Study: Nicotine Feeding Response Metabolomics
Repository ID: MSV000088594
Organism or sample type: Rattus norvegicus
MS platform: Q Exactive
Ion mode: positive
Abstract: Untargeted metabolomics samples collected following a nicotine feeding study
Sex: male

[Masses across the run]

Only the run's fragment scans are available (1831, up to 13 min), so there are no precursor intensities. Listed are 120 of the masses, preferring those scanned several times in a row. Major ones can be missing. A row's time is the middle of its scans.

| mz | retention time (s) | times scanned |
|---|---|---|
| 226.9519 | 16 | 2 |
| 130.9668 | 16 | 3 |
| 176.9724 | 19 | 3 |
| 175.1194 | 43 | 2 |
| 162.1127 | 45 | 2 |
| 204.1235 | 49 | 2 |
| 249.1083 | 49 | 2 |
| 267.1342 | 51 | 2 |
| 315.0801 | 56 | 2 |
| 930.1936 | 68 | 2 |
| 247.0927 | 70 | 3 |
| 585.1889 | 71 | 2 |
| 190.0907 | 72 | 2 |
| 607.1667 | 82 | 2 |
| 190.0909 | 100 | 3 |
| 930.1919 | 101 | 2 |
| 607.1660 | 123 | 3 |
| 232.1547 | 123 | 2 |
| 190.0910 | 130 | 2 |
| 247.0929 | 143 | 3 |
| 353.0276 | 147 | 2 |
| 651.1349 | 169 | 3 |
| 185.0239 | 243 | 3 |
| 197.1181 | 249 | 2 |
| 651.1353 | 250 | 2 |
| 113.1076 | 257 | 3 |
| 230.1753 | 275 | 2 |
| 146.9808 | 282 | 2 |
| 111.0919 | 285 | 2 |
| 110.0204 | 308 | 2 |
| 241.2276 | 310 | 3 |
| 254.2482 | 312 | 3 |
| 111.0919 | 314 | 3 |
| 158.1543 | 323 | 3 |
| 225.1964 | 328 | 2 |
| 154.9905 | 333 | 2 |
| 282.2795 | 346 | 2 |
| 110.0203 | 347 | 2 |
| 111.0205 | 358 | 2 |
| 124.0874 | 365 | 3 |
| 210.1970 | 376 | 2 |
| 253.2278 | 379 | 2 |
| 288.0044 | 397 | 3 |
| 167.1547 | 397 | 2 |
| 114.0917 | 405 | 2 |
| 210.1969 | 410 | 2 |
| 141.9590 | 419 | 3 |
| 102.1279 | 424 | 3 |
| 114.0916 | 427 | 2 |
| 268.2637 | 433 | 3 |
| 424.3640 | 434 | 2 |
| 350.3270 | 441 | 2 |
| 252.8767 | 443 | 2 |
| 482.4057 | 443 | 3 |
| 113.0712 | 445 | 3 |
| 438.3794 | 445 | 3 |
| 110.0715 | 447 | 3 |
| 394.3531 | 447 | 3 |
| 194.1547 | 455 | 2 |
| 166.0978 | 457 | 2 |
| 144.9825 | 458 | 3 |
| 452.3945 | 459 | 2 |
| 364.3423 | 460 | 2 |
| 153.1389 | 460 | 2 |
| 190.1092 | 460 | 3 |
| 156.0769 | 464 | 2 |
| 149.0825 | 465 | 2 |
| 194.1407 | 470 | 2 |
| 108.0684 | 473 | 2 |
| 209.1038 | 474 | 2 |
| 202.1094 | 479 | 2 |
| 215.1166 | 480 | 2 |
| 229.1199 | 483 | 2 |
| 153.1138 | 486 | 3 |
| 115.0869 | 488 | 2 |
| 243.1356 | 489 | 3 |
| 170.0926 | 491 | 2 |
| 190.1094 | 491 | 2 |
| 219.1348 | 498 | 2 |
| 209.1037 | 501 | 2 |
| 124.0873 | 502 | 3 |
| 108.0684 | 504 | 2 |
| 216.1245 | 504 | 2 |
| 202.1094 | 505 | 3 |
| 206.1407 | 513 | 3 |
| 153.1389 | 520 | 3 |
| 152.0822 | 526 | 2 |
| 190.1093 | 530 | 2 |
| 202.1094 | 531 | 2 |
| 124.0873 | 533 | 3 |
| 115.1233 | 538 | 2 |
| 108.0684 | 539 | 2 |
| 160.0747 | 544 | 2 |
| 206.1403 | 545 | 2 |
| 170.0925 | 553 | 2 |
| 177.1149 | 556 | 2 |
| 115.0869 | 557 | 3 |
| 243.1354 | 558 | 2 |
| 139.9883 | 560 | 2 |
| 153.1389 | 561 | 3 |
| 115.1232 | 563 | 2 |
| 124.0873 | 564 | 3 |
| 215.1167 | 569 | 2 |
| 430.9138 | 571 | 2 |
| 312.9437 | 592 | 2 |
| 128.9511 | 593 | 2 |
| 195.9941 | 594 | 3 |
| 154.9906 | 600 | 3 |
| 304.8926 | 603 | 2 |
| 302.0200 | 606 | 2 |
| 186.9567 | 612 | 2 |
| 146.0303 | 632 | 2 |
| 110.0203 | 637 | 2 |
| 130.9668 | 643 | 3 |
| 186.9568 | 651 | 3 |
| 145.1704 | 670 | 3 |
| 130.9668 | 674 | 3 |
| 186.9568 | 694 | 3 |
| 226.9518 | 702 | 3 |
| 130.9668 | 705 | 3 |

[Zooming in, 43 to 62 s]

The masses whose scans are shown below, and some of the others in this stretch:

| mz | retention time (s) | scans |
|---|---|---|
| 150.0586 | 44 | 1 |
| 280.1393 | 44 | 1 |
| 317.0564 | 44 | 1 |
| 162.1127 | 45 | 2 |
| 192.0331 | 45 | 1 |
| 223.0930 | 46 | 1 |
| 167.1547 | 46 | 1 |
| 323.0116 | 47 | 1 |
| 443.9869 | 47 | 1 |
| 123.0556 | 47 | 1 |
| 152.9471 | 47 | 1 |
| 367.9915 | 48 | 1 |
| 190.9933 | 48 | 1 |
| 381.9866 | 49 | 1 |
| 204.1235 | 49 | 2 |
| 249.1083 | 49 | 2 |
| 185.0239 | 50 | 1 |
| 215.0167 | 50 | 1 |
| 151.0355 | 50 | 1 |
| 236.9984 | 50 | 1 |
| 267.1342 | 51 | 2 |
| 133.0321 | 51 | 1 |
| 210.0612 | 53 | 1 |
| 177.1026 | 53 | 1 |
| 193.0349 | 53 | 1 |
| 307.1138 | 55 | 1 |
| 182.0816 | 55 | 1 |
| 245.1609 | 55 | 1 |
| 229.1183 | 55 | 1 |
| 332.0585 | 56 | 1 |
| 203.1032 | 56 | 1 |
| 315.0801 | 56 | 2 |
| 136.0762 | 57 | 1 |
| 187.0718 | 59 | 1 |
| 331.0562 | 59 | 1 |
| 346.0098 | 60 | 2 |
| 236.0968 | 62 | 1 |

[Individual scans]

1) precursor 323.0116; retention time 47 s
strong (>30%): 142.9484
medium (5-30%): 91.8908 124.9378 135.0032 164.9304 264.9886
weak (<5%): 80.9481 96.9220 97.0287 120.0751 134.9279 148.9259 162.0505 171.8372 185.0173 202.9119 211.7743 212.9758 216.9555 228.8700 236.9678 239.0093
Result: Reads as inorganic or metal-containing ion. (p = 0.80)

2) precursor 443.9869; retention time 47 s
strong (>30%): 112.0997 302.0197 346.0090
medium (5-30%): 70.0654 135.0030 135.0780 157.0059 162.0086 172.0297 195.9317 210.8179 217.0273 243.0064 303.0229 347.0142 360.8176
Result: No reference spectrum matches. No confident formula. Mass differences fit H3PO4 to 346.0090. Low-mass fragments fit 70.0654 C4H8N+.

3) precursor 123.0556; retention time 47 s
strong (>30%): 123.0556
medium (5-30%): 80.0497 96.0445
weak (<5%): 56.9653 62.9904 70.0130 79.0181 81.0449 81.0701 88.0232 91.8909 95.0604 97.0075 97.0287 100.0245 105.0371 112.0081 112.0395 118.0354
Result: C6H7N2O+; most likely C6H6N2O as [M+H]+. No structure assigned. (p = 0.88). Class: Pyridines and derivatives. A better scan would help confirm this.
Annotated peaks:
  123.0556 precursor
  96.0445 C5H6NO+ (loss of HCN)
  95.0604 C5H7N2+ (loss of CO)
  81.0449 C4H5N2+ (loss of C2H2O)
  80.0497 C5H6N+ (loss of HNCO)
  79.0181 C5H3O+ (loss of CH4N2)
Ranked candidates for C6H6N2O [M+H]+:
  Nicotinamide, NC(=O)c1cccnc1 0.30
  Isonicotinamide, NC(=O)c1ccncc1 0.05
  not listed 0.65

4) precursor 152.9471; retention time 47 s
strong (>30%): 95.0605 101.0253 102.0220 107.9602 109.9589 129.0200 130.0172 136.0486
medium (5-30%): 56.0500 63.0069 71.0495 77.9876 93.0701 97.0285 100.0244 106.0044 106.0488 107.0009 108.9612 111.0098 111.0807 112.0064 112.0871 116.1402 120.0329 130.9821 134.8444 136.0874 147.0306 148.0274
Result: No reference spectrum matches. No confident formula.

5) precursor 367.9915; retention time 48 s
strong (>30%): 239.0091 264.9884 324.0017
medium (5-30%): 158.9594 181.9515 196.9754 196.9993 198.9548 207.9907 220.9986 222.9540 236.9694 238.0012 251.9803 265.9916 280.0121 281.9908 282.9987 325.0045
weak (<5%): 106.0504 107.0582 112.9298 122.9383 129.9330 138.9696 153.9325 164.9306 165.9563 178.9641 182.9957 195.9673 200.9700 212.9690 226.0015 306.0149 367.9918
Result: Reads as metal adduct ion. (p = 0.78)

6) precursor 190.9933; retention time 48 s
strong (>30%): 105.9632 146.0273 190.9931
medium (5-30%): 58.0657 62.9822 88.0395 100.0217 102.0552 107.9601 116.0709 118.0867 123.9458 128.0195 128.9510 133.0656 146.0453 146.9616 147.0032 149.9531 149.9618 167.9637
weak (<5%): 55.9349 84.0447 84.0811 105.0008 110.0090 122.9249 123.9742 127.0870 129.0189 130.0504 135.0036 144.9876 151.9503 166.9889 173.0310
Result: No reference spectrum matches. No confident formula.

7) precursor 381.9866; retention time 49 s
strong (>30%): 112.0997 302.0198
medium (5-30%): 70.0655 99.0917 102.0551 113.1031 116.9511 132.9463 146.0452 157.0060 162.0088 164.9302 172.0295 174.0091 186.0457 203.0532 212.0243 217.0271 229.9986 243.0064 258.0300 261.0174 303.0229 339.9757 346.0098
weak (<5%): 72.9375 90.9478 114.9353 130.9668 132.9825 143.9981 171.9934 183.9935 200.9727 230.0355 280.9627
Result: Reads as iron adduct ion (FeC13H12NO9+). (p = 0.62)

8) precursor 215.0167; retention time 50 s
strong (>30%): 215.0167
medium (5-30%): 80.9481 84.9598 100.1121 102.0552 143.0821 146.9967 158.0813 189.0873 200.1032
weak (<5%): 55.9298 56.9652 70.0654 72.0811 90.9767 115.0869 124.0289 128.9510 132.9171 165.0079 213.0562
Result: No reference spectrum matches. No confident formula.

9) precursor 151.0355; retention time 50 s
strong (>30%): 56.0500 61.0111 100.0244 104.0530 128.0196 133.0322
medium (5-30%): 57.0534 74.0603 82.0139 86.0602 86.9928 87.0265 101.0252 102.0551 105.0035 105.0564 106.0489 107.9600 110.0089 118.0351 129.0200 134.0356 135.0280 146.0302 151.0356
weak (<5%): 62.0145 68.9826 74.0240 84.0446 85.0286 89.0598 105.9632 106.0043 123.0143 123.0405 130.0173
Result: Reads as magnesium adduct ion (MgC5H7N2O2+). A better scan would help confirm this. (p = 0.77)

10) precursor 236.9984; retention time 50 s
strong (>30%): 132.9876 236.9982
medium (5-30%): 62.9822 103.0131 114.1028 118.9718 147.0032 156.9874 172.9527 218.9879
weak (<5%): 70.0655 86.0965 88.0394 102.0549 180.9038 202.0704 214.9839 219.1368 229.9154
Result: Reads as inorganic or metal-containing ion. (p = 0.80)

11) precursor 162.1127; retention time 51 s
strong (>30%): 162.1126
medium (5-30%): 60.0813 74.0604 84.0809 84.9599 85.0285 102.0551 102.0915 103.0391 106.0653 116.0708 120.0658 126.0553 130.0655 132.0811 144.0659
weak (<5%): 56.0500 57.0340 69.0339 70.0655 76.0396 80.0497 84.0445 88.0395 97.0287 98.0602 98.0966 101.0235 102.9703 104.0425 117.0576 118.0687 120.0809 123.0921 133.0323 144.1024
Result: Composition C7H16NO3+; not identified further. (p = 0.98).
Annotated peaks:
  162.1126 precursor
  144.1024 C7H14NO2+ (loss of H2O)
  120.0658 C4H10NO3+ (loss of C3H6)
  116.0708 C5H10NO2+ (loss of C2H6O)
  103.0391 C4H7O3+ (loss of C3H9N)
  102.0915 C5H12NO+ (loss of C2H4O2)
  102.0551 C4H8NO2+ (loss of C3H8O)
  98.0966 C6H12N+ (loss of CH2O2 + H2O)
  98.0602 C5H8NO+
  88.0395 C3H6NO2+ (loss of C4H10O)
  85.0285 C4H5O2+
  84.0809 C5H10N+ (loss of C2H6O3)
  84.0445 C4H6NO+
  80.0497 C5H6N+
  76.0396 C2H6NO2+ (loss of C5H10O)
  74.0604 C3H8NO+ (loss of C4H8O2)
  70.0655 C4H8N+ (loss of C3H8O3)
  69.0339 C4H5O+
  60.0813 C3H10N+
  57.0340 C3H5O+
  56.0500 C3H6N+

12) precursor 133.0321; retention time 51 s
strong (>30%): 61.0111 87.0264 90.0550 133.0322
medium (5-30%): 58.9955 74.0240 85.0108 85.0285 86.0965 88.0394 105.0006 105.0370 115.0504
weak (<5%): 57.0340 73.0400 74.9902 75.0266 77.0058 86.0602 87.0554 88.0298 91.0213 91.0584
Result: Tentatively 3-methylsulfanyloxolan-2-one, CSC1CCOC1=O (C5H8O2S, [M+H]+). (p = 0.56).
Annotated peaks:
  133.0322 precursor
  105.0370 C4H9OS+ (loss of CO)
  105.0006 C3H5O2S+ (loss of C2H4)
  87.0264 C4H7S+ (loss of CH2O2)
  85.0285 C4H5O2+ (loss of CH4S)
  85.0108 C4H5S+ (loss of CH4O2)
  75.0266 C3H7S+ (loss of C2H2O2)
  61.0111 C2H5S+ (loss of C3H4O2)
  58.9955 C2H3S+ (loss of C3H6O2)
Ranked candidates for C5H8O2S [M+H]+:
  3-methylsulfanyloxolan-2-one, CSC1CCOC1=O 0.56
  not listed 0.44

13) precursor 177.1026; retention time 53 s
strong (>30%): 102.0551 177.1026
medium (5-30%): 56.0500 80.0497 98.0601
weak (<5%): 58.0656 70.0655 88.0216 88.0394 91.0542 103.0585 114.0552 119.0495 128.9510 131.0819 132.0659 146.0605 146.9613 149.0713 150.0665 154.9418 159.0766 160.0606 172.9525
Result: Composition C10H13N2O+; not identified further.

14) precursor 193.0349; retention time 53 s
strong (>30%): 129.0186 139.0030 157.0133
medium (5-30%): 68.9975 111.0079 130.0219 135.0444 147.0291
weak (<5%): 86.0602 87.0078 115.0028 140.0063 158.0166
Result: Citric acid, C6H8O7, [M+H]+, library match (level 2). SMILES O=C(O)CC(O)(CC(=O)O)C(=O)O. Belongs to Carboxylic acids and derivatives.
Annotated peaks:
  157.0133 C6H5O5+ (loss of 2 H2O)
  147.0291 C5H7O5+ (loss of CH2O2)
  129.0186 C5H5O4+ (loss of CH2O2 + H2O)
  115.0028 C4H3O4+ (loss of C2H6O3)
  111.0079 C5H3O3+
  68.9975 C3HO2+

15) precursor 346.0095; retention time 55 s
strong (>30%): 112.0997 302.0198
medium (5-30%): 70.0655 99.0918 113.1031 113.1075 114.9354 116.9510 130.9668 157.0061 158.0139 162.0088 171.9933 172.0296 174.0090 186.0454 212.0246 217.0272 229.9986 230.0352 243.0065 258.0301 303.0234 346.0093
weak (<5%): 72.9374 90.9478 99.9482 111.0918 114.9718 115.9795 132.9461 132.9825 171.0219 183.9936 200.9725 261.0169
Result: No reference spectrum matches. No confident formula. Mass differences fit CO2 to 302.0198. Low-mass fragments fit 113.1075 C6H13N2+, 99.0918 C5H11N2+, 70.0655 C4H8N+. Often a marker: 70.0655 (proline immonium); isomers are possible.

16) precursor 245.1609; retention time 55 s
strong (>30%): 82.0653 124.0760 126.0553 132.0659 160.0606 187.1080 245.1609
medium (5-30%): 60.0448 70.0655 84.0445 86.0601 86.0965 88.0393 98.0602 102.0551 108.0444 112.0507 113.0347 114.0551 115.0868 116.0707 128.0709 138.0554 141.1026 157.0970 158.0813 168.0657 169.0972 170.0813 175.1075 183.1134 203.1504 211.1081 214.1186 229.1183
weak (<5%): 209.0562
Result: C10H21N4O3+; most likely C10H20N4O3 as [M+H]+. No structure assigned. A better scan would help confirm this. (p = 0.78).
Annotated peaks:
  245.1609 precursor
  214.1186 C9H16N3O3+ (loss of CH5N)
  203.1504 C8H19N4O2+ (loss of C2H2O)
  187.1080 C8H15N2O3+ (loss of C2H6N2)
  183.1134 C9H15N2O2+ (loss of CH6N2O)
  175.1075 C7H15N2O3+ (loss of C3H6N2)
  170.0813 C8H12NO3+ (loss of C2H9N3)
  169.0972 C8H13N2O2+ (loss of C2H8N2O)
  158.0813 C7H12NO3+ (loss of C3H9N3)
  157.0970 C7H13N2O2+ (loss of C3H8N2O)
  141.1026 C7H13N2O+
  138.0554 C7H8NO2+
  132.0659 C5H10NO3+
  128.0709 C6H10NO2+
  126.0553 C6H8NO2+
  124.0760 C7H10NO+
  116.0707 C5H10NO2+
  115.0868 C5H11N2O+
  114.0551 C5H8NO2+
  113.0347 C4H5N2O2+
  112.0507 C4H6N3O+
  108.0444 C6H6NO+
  102.0551 C4H8NO2+
  98.0602 C5H8NO+
  88.0393 C3H6NO2+
  86.0965 C5H12N+
  86.0601 C4H8NO+
  84.0445 C4H6NO+
  82.0653 C5H8N+
  70.0655 C4H8N+
  60.0448 C2H6NO+
Ranked candidates for C10H20N4O3 [M+H]+:
  CN=C(NC)NCCCC(NC(C)=O)C(=O)O (in silico) 0.16
  not listed 0.84

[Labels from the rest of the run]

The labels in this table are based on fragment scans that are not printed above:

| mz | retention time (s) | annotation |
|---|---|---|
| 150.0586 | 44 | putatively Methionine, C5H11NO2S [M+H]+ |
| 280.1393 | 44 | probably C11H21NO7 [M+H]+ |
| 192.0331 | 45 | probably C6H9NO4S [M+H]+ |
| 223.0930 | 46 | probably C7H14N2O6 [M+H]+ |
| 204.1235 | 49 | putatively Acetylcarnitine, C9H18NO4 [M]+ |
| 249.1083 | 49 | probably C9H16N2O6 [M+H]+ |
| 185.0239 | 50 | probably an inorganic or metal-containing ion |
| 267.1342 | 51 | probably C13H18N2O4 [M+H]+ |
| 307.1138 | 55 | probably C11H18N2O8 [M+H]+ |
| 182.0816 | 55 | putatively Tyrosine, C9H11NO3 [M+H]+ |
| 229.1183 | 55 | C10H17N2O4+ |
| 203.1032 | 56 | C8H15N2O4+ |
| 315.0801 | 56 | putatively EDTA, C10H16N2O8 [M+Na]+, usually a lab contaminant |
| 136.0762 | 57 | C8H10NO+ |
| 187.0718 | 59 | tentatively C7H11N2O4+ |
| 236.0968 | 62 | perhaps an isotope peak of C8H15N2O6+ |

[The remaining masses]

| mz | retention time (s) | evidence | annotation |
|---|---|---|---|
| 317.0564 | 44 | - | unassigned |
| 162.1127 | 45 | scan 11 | C7H16NO3+ |
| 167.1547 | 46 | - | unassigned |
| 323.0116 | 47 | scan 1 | probably an inorganic or metal-containing ion |
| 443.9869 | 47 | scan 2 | unassigned |
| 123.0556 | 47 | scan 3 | probably C6H6N2O [M+H]+ |
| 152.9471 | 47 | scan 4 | unassigned |
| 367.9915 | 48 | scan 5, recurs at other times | probably a metal adduct ion (perhaps background, or a peak's tail) |
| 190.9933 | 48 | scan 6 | unassigned |
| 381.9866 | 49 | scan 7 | probably an iron adduct ion |
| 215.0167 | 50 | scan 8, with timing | probably [M+Na]+ of the molecule that gives 193.0349 (putatively Citric acid) |
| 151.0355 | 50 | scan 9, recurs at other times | probably a magnesium adduct ion (perhaps background, or a peak's tail) |
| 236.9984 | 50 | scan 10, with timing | probably [M+2Na-H]+ of the molecule that gives 193.0349 (putatively Citric acid) |
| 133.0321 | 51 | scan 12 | tentatively 3-methylsulfanyloxolan-2-one, C5H8O2S [M+H]+ |
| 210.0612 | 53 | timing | probably [M+NH4]+ of the molecule that gives 193.0349 (putatively Citric acid) |
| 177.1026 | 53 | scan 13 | probably C10H13N2O+ |
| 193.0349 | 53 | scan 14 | putatively Citric acid, C6H8O7 [M+H]+ |
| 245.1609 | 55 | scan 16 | probably C10H20N4O3 [M+H]+ |
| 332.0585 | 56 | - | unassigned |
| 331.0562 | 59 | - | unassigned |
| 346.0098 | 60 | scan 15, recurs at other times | unassigned (perhaps background, or a peak's tail) |

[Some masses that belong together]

- At 53 s, 4 masses probably come from one molecule, putatively Citric acid (C6H8O7): 193.0349 [M+H]+, 215.0167 [M+Na]+, 210.0612 [M+NH4]+ and 236.9984 [M+2Na-H]+.